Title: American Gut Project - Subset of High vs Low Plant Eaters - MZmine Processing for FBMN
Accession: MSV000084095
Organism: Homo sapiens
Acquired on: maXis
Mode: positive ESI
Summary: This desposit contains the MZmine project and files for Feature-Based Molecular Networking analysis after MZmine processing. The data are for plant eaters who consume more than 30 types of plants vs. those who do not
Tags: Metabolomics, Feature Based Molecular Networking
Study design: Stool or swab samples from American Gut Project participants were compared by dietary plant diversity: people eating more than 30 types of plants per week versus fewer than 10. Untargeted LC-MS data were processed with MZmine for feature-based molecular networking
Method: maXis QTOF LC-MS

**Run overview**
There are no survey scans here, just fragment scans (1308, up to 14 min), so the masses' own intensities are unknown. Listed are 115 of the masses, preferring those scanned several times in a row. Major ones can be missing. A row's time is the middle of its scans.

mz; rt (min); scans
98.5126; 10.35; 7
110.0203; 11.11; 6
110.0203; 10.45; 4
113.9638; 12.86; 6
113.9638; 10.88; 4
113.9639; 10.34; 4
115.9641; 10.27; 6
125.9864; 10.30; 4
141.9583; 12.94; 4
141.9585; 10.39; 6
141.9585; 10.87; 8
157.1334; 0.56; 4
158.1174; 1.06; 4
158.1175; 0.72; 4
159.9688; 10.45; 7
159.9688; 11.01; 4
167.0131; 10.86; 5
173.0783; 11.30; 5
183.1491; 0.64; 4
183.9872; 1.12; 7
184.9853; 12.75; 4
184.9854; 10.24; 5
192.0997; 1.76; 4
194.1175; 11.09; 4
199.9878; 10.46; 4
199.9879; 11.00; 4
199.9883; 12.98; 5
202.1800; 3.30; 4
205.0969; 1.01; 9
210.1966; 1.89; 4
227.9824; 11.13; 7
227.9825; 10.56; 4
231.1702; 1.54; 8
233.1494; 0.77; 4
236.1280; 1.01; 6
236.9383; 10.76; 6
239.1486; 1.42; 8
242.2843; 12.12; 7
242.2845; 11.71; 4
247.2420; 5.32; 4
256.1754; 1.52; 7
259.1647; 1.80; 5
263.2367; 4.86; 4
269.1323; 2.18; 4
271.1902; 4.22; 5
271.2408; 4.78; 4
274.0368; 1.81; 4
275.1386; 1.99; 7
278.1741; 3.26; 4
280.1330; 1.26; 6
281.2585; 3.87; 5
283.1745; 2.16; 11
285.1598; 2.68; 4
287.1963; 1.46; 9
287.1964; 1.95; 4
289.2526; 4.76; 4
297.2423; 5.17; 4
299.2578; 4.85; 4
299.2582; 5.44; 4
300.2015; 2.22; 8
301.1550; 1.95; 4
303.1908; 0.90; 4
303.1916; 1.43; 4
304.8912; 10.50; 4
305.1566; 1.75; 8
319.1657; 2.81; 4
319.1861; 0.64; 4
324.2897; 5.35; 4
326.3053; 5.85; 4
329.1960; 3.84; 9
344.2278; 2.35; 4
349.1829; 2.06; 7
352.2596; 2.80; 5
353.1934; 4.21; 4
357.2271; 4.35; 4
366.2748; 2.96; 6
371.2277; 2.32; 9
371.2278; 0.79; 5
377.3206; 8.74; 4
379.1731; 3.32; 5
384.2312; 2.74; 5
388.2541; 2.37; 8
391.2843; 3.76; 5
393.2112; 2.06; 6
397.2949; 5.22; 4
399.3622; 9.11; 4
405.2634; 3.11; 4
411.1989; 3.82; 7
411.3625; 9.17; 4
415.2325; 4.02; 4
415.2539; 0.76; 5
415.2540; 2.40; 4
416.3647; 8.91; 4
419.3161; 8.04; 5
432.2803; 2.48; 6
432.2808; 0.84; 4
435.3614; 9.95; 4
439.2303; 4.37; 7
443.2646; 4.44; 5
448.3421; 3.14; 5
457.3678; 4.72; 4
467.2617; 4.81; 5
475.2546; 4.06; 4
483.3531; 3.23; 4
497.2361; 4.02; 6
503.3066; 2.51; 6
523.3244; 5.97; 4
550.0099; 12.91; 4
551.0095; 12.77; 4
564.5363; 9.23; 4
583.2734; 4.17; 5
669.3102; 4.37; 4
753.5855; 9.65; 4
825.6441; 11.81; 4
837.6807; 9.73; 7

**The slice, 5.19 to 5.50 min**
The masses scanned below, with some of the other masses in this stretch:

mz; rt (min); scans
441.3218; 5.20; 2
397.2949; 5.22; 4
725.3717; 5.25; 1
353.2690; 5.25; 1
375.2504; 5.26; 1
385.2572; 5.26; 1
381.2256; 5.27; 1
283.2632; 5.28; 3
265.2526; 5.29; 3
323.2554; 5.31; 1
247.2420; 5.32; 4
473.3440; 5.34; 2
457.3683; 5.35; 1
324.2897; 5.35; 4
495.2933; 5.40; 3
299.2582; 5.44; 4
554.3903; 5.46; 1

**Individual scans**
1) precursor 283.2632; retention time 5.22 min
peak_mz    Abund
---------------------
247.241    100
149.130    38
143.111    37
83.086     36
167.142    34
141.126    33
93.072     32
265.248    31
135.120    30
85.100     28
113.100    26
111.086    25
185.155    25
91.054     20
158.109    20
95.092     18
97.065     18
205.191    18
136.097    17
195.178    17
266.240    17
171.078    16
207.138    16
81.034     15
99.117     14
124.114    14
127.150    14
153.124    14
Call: Ion formula C18H35O2+; adduct and structure open. Some main peaks are unassigned, so the spectrum may be mixed.

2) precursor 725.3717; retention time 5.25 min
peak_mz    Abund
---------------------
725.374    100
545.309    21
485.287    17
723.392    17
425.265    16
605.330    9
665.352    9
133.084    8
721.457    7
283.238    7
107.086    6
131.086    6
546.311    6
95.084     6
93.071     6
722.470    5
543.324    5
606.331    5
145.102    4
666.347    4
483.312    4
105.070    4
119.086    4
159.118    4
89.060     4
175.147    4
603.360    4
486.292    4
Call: Mass differences fit C2H4O2 to 665.352, C6H12O6 to 545.309. By mass alone: 159.118 C12H15+, 145.102 C11H13+, 131.086 C10H11+, 119.086 C9H11+, 105.070 C8H9+, 89.060 C4H9O2+.

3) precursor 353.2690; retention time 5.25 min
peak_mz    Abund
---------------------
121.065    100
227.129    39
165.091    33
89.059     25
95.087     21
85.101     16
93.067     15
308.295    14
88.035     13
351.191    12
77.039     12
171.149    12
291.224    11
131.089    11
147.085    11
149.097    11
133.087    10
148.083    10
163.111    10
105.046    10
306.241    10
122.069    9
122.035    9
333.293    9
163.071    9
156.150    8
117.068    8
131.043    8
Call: Ion C21H37O4+, likely [M+H]+ of C21H36O4; structure open.
Fragment ions: 77.039 = C6H5+; 85.101 = C6H13+; 121.065 = C8H9O+; 149.097 = C10H13O+; 165.091 = C10H13O2+; 227.129 = C12H19O4+

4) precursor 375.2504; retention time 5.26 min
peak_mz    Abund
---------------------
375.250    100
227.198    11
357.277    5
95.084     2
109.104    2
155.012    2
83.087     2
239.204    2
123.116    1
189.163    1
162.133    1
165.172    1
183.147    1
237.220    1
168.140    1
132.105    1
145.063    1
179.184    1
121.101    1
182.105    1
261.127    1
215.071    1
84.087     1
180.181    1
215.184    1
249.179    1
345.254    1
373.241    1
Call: Elutes with scan 3, and together they fit one molecule, C21H36O4, as [M+H]+ there and [M+Na]+ here. The ion is then C21H36NaO4+.

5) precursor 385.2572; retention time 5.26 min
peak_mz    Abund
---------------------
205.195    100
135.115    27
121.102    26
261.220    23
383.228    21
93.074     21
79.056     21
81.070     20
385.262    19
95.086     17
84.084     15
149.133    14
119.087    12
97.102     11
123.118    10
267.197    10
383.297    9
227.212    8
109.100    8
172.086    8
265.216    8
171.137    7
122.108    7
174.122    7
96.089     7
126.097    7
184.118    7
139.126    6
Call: By mass alone: 172.086 C10H10N3+, 149.133 C11H17+, 121.102 C9H13+, 95.086 C7H11+, 81.070 C6H9+.

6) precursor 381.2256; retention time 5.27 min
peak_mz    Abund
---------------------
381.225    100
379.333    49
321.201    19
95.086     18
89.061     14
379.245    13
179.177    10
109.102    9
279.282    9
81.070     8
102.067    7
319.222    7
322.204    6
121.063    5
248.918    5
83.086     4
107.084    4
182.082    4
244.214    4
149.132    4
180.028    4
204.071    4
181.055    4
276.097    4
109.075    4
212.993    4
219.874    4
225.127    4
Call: By mass alone: 149.132 C11H17+, 109.102 C8H13+, 83.086 C6H11+, 81.070 C6H9+.

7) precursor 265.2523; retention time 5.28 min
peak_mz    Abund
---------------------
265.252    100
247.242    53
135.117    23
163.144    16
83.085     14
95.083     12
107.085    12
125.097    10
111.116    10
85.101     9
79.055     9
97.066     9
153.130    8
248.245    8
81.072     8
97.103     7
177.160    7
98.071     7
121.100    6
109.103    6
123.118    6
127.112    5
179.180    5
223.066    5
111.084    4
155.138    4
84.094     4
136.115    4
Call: Ion formula C18H33O+; adduct and structure open.
Fragment ions: 79.055 = C6H7+; 83.085 = C6H11+; 85.101 = C6H13+; 107.085 = C8H11+; 111.116 = C8H15+; 127.112 = C8H15O+; 135.117 = C10H15+; 179.180 = C13H23+; 247.242 = C18H31+; 265.252 = C18H33O+ precursor

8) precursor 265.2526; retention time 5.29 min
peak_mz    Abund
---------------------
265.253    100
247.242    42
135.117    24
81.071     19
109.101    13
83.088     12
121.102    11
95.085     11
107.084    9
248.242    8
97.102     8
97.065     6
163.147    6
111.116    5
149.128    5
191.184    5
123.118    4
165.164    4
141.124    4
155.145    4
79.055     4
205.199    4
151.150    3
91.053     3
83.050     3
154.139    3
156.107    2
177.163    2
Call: Ion formula C18H33O+; adduct and structure open.
Fragment ions: 79.055 = C6H7+; 81.071 = C6H9+; 83.050 = C5H7O+; 91.053 = C7H7+; 95.085 = C7H11+; 97.065 = C6H9O+; 97.102 = C7H13+; 109.101 = C8H13+; 121.102 = C9H13+; 123.118 = C9H15+; 135.117 = C10H15+; 165.164 = C12H21+; 177.163 = C13H21+; 247.242 = C18H31+; 265.253 = C18H33O+ precursor

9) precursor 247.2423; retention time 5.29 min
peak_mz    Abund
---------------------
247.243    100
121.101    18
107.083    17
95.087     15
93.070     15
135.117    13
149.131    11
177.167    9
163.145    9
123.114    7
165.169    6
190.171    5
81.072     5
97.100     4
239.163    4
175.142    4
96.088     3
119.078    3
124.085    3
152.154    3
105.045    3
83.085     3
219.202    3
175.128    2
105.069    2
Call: Ion formula C18H31+; adduct and structure open. This scan alone may not settle the call.

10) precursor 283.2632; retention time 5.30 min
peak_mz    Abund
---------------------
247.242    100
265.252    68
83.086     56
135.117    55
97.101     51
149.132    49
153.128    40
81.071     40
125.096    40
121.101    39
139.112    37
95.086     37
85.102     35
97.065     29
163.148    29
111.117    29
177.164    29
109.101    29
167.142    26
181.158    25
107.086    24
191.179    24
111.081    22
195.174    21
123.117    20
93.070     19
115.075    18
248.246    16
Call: Ion formula C18H35O2+; adduct and structure open.
Fragment ions: 81.071 = C6H9+; 83.086 = C6H11+; 85.102 = C6H13+; 93.070 = C7H9+; 95.086 = C7H11+; 97.065 = C6H9O+; 97.101 = C7H13+; 107.086 = C8H11+; 109.101 = C8H13+; 111.081 = C7H11O+; 111.117 = C8H15+; 115.075 = C6H11O2+; 121.101 = C9H13+; 123.117 = C9H15+; 125.096 = C8H13O+; 135.117 = C10H15+; 139.112 = C9H15O+; 149.132 = C11H17+; 153.128 = C10H17O+; 167.142 = C11H19O+; 181.158 = C12H21O+; 195.174 = C13H23O+; 247.242 = C18H31+; 265.252 = C18H33O+

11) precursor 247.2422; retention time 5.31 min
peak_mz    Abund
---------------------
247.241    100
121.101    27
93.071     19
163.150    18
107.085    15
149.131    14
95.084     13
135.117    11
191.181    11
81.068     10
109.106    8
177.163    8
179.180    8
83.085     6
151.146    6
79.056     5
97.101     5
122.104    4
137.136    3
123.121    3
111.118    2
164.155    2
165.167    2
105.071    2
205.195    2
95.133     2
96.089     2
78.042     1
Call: Ion formula C18H31+; adduct and structure open. This scan alone may not settle the call.
Fragment ions: 83.085 = C6H11+; 93.071 = C7H9+; 97.101 = C7H13+; 105.071 = C8H9+; 107.085 = C8H11+; 121.101 = C9H13+; 135.117 = C10H15+; 179.180 = C13H23+; 191.181 = C14H23+; 205.195 = C15H25+; 247.241 = C18H31+ precursor

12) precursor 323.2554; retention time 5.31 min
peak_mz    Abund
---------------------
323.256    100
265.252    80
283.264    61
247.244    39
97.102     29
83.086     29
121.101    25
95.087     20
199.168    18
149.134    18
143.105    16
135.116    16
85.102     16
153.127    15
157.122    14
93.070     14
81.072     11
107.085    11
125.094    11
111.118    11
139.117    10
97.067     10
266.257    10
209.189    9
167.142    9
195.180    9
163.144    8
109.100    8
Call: Best ion formula, uncertain: C18H36NaO3+. This ion alone may not settle the call.
Fragment ions: 83.086 = C6H11+; 85.102 = C6H13+; 93.070 = C7H9+; 107.085 = C8H11+; 121.101 = C9H13+; 125.094 = C6H14NaO+; 153.127 = C10H17O+; 157.122 = C9H17O2+; 167.142 = C9H20NaO+; 209.189 = C14H25O+; 265.252 = C18H33O+; 283.264 = C18H35O2+; 323.256 = C18H36NaO3+ precursor

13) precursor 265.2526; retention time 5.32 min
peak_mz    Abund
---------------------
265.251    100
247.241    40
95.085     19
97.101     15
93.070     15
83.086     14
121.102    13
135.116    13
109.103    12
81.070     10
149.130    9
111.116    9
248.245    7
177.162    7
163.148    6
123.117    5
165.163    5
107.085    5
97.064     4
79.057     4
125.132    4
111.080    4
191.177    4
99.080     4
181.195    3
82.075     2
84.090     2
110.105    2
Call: By mass alone: 165.163 C12H21+, 163.148 C12H19+, 125.132 C9H17+, 123.117 C9H15+, 121.102 C9H13+, 97.101 C7H13+, 95.085 C7H11+, 93.070 C7H9+, 83.086 C6H11+, 81.070 C6H9+.

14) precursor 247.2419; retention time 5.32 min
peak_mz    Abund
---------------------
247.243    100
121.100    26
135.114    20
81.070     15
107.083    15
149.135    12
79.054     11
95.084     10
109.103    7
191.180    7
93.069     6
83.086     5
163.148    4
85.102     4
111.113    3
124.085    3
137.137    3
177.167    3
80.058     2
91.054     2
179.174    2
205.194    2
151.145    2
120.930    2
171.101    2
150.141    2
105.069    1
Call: Ion formula C18H31+; adduct and structure open. This ion alone may not settle the call.

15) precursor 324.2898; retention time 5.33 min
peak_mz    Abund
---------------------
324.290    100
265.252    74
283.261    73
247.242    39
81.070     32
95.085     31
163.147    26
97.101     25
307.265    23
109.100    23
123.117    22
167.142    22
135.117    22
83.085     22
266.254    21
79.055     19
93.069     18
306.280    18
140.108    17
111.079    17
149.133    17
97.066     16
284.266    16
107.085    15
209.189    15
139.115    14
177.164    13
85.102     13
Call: Best ion formula, uncertain: C20H38NO2+.
Fragment ions: 79.055 = C6H7+; 81.070 = C6H9+; 83.085 = C6H11+; 85.102 = C6H13+; 95.085 = C7H11+; 97.066 = C6H9O+; 97.101 = C7H13+; 107.085 = C8H11+; 109.100 = C8H13+; 123.117 = C9H15+; 135.117 = C10H15+; 140.108 = C8H14NO+; 149.133 = C11H17+; 163.147 = C12H19+; 177.164 = C13H21+; 247.242 = C18H31+; 265.252 = C18H33O+; 306.280 = C20H36NO+; 324.290 = C20H38NO2+ precursor

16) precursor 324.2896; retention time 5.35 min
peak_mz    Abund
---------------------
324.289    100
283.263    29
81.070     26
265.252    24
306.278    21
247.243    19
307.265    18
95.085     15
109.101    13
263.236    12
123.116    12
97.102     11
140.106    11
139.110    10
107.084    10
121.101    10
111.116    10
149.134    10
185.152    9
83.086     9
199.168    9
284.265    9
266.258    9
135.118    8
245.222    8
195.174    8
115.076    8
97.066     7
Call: Ion formula C20H38NO2+; adduct and structure open.
Fragment ions: 81.070 = C6H9+; 83.086 = C6H11+; 95.085 = C7H11+; 97.066 = C6H9O+; 97.102 = C7H13+; 109.101 = C8H13+; 111.116 = C8H15+; 115.076 = C6H11O2+; 121.101 = C9H13+; 140.106 = C8H14NO+; 149.134 = C11H17+; 195.174 = C13H23O+; 247.243 = C18H31+; 263.236 = C18H31O+; 265.252 = C18H33O+; 283.263 = C18H35O2+; 306.278 = C20H36NO+; 324.289 = C20H38NO2+ precursor

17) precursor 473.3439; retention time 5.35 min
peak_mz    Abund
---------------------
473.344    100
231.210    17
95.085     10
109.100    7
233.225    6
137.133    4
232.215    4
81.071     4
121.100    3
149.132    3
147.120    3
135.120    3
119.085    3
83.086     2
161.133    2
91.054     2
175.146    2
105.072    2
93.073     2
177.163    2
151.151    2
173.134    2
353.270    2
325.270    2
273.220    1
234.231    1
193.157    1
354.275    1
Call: By mass alone: 161.133 C12H17+, 137.133 C10H17+, 119.085 C9H11+, 95.085 C7H11+, 91.054 C7H7+, 83.086 C6H11+.

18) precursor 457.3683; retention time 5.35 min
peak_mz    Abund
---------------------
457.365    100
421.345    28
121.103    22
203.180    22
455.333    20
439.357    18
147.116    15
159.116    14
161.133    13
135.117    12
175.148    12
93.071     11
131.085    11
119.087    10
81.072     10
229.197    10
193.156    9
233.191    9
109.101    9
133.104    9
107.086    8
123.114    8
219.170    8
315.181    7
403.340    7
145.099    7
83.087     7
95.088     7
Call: Mass differences fit H2O to 439.357. By mass alone: 147.116 C11H15+, 135.117 C10H15+, 131.085 C10H11+, 109.101 C8H13+, 107.086 C8H11+.

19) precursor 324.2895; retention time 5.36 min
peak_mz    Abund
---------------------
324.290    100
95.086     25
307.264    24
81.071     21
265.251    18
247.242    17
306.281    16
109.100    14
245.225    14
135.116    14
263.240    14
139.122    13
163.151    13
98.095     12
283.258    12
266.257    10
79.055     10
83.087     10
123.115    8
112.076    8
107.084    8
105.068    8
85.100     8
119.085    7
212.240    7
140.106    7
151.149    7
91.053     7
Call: Ion formula C20H38NO2+; adduct and structure open. This scan alone may not settle the call.

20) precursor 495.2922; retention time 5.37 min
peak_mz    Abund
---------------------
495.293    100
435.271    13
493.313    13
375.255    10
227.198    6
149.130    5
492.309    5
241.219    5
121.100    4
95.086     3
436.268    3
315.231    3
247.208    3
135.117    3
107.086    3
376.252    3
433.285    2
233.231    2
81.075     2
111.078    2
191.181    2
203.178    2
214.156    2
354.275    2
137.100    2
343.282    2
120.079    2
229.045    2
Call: Mass differences fit C2H4O2 to 435.271, C2H8NO4P to 354.275. By mass alone: 135.117 C10H15+, 107.086 C8H11+, 95.086 C7H11+.

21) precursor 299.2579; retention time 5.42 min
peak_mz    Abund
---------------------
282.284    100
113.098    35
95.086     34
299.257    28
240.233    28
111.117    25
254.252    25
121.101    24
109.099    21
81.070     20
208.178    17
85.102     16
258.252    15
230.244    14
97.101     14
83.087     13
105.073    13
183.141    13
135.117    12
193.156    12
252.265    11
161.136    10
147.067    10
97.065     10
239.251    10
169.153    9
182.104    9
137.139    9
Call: Best ion formula, uncertain: C18H35O3+. Some main peaks are unassigned, so the spectrum may be mixed.

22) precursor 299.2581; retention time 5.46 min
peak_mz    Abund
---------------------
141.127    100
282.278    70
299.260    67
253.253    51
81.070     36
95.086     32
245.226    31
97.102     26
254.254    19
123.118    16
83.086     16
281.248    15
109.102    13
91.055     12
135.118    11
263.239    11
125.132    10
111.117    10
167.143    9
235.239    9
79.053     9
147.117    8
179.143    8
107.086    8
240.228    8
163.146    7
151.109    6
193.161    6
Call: Ion C18H35O3+, likely [M+H]+ of C18H34O3; structure open.
Chance of each structure for C18H34O3 [M+H]+: FA 18:1+1O, CCCCCCCCC1OC1CCCCCCCC(=O)O 0.08; 10-Oxooctadecanoic acid, CCCCCCCCC(=O)CCCCCCCCC(=O)O 0.05; not listed 0.87
Fragment ions: 81.070 = C6H9+; 83.086 = C6H11+; 91.055 = C7H7+; 95.086 = C7H11+; 107.086 = C8H11+; 109.102 = C8H13+; 111.117 = C8H15+; 125.132 = C9H17+; 135.118 = C10H15+; 141.127 = C9H17O+; 147.117 = C11H15+; 167.143 = C11H19O+; 245.226 = C18H29+; 253.253 = C17H33O+; 281.248 = C18H33O2+; 299.260 = C18H35O3+ precursor

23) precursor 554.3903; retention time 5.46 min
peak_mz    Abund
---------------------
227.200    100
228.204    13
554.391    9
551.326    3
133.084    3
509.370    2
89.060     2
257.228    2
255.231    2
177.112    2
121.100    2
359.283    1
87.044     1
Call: Ion C27H56NO10+, likely [M+NH4]+ of C27H52O10; structure open.
Fragment ions: 227.200 = C14H27O2+; 554.391 = C27H56NO10+ precursor

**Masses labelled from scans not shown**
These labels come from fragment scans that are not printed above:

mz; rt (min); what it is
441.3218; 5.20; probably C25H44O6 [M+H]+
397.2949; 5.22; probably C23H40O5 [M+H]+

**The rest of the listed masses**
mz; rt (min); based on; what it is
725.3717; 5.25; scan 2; unlabelled
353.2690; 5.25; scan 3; probably C21H36O4 [M+H]+
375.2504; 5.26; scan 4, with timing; probably [M+Na]+ of the molecule that gives 353.2690 (C21H36O4)
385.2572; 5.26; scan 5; unlabelled
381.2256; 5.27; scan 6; unlabelled
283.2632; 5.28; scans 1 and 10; probably C18H35O2+ (the spectrum may be mixed)
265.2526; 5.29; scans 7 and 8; C18H33O+
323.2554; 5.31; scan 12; tentatively C18H36NaO3+
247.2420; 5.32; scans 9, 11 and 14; probably C18H31+
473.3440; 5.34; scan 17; unlabelled
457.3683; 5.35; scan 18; unlabelled
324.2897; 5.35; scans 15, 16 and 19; tentatively C20H38NO2+
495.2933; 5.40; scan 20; unlabelled
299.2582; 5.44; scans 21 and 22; probably C18H34O3 [M+H]+
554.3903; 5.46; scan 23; probably C27H52O10 [M+NH4]+

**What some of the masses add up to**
- At 5.25 min, 2 masses probably come from one molecule, C21H36O4: 353.2690 [M+H]+ and 375.2504 [M+Na]+.